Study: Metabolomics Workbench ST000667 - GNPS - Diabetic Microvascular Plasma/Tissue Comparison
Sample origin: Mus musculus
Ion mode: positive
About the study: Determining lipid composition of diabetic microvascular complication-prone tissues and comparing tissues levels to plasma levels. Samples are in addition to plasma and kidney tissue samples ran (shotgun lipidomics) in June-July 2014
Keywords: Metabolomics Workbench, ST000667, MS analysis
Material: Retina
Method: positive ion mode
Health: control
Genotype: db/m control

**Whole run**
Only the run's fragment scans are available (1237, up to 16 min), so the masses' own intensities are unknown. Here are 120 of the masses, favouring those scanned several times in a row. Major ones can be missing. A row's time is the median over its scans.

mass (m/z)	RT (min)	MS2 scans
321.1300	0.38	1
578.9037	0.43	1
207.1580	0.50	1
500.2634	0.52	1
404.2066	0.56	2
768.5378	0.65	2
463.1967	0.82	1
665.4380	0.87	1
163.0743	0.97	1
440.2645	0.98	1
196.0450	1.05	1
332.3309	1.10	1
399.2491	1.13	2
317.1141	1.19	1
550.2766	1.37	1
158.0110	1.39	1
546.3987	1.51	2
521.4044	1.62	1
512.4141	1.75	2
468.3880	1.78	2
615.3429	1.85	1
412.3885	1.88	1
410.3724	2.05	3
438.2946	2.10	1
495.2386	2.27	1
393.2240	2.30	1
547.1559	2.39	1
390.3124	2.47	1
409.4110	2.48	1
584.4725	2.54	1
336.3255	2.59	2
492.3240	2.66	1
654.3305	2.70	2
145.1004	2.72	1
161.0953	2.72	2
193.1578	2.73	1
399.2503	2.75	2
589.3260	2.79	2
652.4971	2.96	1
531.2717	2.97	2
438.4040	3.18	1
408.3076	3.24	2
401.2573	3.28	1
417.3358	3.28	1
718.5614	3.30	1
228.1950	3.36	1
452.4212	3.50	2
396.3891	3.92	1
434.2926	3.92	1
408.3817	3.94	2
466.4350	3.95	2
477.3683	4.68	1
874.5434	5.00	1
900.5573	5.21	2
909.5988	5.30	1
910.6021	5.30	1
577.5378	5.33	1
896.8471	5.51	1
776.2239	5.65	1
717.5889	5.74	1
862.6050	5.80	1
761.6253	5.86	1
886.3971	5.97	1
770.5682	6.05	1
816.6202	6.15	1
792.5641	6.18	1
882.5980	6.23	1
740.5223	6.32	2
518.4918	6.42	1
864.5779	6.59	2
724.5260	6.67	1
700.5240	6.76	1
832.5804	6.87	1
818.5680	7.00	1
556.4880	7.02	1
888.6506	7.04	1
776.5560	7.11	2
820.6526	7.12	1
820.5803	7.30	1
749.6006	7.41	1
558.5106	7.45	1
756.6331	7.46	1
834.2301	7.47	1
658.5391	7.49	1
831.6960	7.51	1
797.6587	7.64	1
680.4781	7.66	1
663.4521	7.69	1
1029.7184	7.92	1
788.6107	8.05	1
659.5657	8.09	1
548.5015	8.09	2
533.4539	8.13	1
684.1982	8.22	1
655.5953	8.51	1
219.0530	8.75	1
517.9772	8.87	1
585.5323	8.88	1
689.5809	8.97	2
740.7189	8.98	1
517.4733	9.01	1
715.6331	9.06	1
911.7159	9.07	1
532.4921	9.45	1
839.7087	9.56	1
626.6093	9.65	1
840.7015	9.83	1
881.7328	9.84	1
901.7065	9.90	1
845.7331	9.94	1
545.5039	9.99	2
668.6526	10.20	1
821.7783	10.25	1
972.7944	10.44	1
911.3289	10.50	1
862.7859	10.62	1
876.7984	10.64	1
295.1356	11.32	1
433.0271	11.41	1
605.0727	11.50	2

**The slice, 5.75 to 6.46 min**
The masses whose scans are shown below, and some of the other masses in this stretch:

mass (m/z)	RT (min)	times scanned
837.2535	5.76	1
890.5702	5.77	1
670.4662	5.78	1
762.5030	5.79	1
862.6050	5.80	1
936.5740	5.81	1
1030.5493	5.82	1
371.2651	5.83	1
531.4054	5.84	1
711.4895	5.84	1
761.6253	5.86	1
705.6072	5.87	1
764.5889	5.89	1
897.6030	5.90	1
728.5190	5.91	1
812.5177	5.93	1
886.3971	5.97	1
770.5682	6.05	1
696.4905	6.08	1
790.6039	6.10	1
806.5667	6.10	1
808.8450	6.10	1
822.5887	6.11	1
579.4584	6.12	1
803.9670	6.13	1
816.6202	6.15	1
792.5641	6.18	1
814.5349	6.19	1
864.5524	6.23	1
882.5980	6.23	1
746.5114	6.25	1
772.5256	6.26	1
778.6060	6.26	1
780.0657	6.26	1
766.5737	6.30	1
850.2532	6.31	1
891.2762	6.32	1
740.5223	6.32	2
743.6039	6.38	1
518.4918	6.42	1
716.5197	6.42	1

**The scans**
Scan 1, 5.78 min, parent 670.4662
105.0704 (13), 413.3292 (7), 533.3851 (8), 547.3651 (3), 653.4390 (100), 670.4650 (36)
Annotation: Tentatively CCCCCCCCCCCCCCCCCC(=O)OCC(O)C1OC(c2ccc(C)cc2)OC2COC(c3ccc(C)cc3)OC21 or a related isomer (C40H60O7, [M+NH4]+).
Assigned peaks:
  105.0704 = C8H9+
  653.4390 = C40H61O7+ loss of NH3
  670.4650 = precursor

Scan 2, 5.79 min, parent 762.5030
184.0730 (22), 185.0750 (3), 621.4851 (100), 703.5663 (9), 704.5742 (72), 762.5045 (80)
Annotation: Ion formula C43H73NO8P+; adduct and structure open.

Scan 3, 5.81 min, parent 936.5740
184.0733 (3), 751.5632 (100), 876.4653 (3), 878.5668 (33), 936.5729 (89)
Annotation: Ion formula probably C54H83NO10P+.

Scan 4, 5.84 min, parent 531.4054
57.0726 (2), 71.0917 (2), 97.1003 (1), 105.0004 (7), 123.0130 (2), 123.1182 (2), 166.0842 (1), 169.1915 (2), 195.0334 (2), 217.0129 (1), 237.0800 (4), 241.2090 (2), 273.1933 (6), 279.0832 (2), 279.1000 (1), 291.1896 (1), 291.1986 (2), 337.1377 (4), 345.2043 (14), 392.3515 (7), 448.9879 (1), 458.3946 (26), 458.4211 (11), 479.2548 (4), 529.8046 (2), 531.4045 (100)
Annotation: Tentatively Didodecyl 3,3'-sulphinylbispropionate, CCCCCCCCCCCCOC(=O)CC[S+]([O-])CCC(=O)OCCCCCCCCCCCC or a related isomer (C30H58O5S, [M+H]+).

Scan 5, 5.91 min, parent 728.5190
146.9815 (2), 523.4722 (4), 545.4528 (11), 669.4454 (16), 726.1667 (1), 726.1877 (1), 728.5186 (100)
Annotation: Likely formula C38H76NO8P ([M+Na]+, ion C38H76NNaO8P+).
Assigned peaks:
  146.9815 = C2H5NaO4P+
  523.4722 = C33H63O4+
  669.4454 = C35H67NaO8P+ loss of C3H9N
  728.5186 = precursor

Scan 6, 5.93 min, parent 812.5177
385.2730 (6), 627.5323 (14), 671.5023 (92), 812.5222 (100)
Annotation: Ion formula probably C47H75NO8P+. Likely class: Glycerophospholipids.
Assigned peaks:
  627.5323 = C41H71O4+ loss of C6H4NO4P
  671.5023 = C45H67O4+ loss of C2H8NO4P
  812.5222 = precursor

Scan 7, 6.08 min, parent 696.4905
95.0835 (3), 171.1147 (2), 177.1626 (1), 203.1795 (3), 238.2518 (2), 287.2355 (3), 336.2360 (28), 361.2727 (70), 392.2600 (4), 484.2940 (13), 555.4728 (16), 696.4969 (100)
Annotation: Ion formula C39H71NO7P+; adduct and structure open.
Assigned peaks:
  203.1795 = C15H23+
  287.2355 = C20H31O+
  361.2727 = C23H37O3+
  484.2940 = C26H45O6P+•
  696.4969 = precursor

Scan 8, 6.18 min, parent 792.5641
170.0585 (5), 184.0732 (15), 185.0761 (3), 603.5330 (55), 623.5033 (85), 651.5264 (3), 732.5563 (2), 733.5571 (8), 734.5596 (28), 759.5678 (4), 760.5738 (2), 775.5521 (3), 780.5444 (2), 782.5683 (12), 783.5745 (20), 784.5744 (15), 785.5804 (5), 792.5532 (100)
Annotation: Ion formula probably C38H82NO15+. This spectrum alone may not be enough to confirm it.

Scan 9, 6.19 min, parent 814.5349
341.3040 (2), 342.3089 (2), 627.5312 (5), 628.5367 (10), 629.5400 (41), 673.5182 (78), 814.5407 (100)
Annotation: Lipid: PE 42:9 (C47H76NO8P, [M+H]+).
Assigned peaks:
  627.5312 = C41H71O4+ loss of C6H6NO4P
  673.5182 = C45H69O4+ loss of C2H8NO4P
  814.5407 = precursor

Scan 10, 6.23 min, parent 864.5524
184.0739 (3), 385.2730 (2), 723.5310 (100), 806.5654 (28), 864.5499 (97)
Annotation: phosphatidylethanolamine; PE 46:12; C51H78NO8P; [M+H]+.

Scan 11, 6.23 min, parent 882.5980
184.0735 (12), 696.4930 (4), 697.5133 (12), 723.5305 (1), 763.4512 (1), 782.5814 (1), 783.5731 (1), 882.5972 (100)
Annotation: Fragments are those of a phosphatidylcholine. Mass fits PC 44:10, C52H84NO8P, as [M+H]+.
Assigned peaks:
  184.0735 = C5H15NO4P+
  696.4930 = C39H71NO7P+ loss of C13H14O
  697.5133 = C40H74O7P+ loss of C12H11NO
  782.5814 = C48H81NO5P+ loss of C4H4O3
  882.5972 = precursor

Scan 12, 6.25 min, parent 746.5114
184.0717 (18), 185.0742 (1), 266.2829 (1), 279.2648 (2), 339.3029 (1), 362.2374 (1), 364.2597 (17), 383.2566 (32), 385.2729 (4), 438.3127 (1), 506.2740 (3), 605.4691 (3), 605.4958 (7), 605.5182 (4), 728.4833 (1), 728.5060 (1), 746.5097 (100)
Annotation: The ion is best explained as C43H73NO7P+.
Assigned peaks:
  266.2829 = C18H36N+
  364.2597 = C18H39NO4P+
  605.4691 = C37H66O4P+ loss of C6H7NO3
  605.4958 = C37H68NO3P+•
  746.5097 = precursor

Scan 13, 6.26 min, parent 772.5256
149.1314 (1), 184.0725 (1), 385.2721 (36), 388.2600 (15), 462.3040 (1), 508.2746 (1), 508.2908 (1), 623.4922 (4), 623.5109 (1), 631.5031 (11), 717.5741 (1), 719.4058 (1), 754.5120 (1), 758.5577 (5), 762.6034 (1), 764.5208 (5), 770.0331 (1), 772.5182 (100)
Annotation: [M+H]+ of C45H74NO7P. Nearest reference: PE O-40:9; the fit is partial. Sum composition; the individual chains are not resolved.
Assigned peaks:
  184.0725 = C5H15NO4P+
  388.2600 = C20H39NO4P+
  772.5182 = precursor

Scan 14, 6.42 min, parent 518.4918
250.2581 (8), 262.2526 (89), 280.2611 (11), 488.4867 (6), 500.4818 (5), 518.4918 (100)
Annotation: Likely formula C34H65NO3 ([M+H-H2O]+, ion C34H64NO2+).
Assigned peaks:
  262.2526 = C18H32N+
  500.4818 = C34H62NO+ loss of H2O
  518.4918 = precursor

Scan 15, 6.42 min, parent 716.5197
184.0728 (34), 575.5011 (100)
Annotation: Ion formula probably C39H75NO8P+.
Assigned peaks:
  184.0728 = C5H15NO4P+
  575.5011 = C37H67O4+ loss of C2H8NO4P

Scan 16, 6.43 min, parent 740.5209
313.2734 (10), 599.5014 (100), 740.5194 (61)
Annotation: Ion formula C41H75NO8P+; adduct and structure open.
Assigned peaks:
  313.2734 = C19H37O3+
  599.5014 = C39H67O4+ loss of C2H8NO4P
  740.5194 = precursor

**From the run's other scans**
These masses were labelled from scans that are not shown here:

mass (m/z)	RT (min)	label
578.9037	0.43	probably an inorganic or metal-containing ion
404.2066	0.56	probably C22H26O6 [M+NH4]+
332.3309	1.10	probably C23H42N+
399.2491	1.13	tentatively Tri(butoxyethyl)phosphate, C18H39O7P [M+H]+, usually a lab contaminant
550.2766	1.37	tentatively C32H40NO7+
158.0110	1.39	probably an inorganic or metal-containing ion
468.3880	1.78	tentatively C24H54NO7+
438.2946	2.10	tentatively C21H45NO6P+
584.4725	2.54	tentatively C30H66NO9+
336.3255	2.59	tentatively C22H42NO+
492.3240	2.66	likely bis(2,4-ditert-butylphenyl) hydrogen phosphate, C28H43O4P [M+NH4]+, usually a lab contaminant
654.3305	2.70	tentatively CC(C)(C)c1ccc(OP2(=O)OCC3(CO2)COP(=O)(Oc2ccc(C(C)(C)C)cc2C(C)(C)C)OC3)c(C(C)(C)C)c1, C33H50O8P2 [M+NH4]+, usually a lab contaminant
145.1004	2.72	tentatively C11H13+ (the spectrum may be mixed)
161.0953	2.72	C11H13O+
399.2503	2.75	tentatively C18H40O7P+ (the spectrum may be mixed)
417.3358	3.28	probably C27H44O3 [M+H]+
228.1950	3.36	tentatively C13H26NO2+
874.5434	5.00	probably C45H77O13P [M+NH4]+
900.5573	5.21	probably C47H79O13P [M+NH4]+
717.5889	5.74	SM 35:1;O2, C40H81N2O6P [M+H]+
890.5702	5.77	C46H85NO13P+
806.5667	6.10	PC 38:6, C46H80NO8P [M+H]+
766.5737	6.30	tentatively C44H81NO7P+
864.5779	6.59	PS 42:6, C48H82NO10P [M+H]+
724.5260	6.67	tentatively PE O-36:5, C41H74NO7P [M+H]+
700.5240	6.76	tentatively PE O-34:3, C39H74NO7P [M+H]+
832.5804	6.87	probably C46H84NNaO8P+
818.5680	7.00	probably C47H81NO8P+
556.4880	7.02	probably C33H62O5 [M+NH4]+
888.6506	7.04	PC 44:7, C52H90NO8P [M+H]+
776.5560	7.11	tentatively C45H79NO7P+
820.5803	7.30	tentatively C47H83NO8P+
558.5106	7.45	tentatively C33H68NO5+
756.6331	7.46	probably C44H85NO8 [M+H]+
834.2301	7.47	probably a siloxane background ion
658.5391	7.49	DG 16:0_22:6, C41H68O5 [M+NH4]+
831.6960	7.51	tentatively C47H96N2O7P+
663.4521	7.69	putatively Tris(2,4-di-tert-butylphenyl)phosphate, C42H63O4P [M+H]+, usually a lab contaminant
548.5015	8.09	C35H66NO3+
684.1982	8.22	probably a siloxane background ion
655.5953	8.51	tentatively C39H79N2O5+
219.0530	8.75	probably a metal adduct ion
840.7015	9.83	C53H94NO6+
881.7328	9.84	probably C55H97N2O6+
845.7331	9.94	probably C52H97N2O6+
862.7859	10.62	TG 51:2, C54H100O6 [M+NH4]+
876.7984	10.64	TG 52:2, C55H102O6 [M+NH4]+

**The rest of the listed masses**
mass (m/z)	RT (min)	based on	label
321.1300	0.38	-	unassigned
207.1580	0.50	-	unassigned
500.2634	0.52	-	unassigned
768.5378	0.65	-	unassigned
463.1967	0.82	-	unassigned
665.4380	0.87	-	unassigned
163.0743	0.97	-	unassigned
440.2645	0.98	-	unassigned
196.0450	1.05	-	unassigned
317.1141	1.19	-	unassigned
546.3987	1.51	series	likely a PEG-type polymer or detergent, in a series 44.026 Da apart in neutral mass
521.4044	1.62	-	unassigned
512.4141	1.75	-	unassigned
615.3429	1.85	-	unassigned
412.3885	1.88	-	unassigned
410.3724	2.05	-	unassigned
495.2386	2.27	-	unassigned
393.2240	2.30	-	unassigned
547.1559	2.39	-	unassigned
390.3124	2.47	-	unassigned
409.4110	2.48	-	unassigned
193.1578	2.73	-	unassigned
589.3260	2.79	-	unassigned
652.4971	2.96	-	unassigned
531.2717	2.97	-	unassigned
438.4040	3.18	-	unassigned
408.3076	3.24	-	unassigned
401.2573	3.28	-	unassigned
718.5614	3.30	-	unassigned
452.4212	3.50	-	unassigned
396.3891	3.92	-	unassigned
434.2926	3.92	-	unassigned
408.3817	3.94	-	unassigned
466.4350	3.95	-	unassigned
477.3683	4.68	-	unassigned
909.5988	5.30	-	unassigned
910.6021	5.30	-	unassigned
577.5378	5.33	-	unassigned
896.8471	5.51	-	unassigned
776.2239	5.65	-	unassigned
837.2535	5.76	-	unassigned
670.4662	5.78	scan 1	tentatively CCCCCCCCCCCCCCCCCC(=O)OCC(O)C1OC(c2ccc(C)cc2)OC2COC(c3ccc(C)cc3)OC21 or an isomer, C40H60O7 [M+NH4]+, usually a lab contaminant
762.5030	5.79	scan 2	probably C43H73NO8P+
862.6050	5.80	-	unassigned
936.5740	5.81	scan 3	tentatively C54H83NO10P+
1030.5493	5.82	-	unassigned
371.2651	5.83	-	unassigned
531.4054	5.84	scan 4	tentatively Didodecyl 3,3'-sulphinylbispropionate or an isomer, C30H58O5S [M+H]+, usually a lab contaminant
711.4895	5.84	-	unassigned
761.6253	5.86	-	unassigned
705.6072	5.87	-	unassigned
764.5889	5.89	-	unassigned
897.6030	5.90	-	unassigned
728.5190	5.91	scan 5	probably C38H76NO8P [M+Na]+
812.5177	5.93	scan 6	tentatively C47H75NO8P+
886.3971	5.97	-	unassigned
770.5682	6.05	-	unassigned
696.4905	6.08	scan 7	C39H71NO7P+
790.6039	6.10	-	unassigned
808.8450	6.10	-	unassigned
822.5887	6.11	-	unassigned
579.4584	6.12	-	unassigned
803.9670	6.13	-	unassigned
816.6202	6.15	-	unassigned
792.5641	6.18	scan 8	tentatively C38H82NO15+
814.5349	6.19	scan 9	PE 42:9, C47H76NO8P [M+H]+
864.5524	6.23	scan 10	PE 46:12, C51H78NO8P [M+H]+
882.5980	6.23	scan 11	PC 44:10, C52H84NO8P [M+H]+
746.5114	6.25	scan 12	C43H73NO7P+
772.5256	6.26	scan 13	tentatively PE O-40:9 or an isomer, C45H74NO7P [M+H]+
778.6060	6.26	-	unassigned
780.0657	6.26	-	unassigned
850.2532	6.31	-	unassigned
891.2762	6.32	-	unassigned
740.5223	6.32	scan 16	C41H75NO8P+
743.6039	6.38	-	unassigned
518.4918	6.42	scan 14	probably C34H65NO3 [M+H-H2O]+
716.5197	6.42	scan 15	tentatively C39H75NO8P+
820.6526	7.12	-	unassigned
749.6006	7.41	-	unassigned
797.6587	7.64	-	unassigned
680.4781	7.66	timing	probably [M+NH4]+ of the molecule that gives 663.4521 (putatively Tris(2,4-di-tert-butylphenyl)phosphate), usually a lab contaminant
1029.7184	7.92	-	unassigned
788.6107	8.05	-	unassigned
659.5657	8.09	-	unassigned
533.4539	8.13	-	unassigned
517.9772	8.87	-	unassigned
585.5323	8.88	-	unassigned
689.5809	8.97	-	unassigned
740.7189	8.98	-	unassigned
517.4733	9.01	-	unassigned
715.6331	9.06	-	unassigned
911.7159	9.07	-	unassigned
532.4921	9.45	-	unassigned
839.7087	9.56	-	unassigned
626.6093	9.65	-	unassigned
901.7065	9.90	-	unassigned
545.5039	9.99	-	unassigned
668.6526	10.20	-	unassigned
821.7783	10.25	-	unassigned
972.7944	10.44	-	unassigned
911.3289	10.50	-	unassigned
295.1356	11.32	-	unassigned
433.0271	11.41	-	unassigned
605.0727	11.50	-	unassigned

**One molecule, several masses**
- At 7.69 min, 2 masses probably come from one molecule, putatively Tris(2,4-di-tert-butylphenyl)phosphate (C42H63O4P), usually a lab contaminant: 663.4521 [M+H]+ and 680.4781 [M+NH4]+.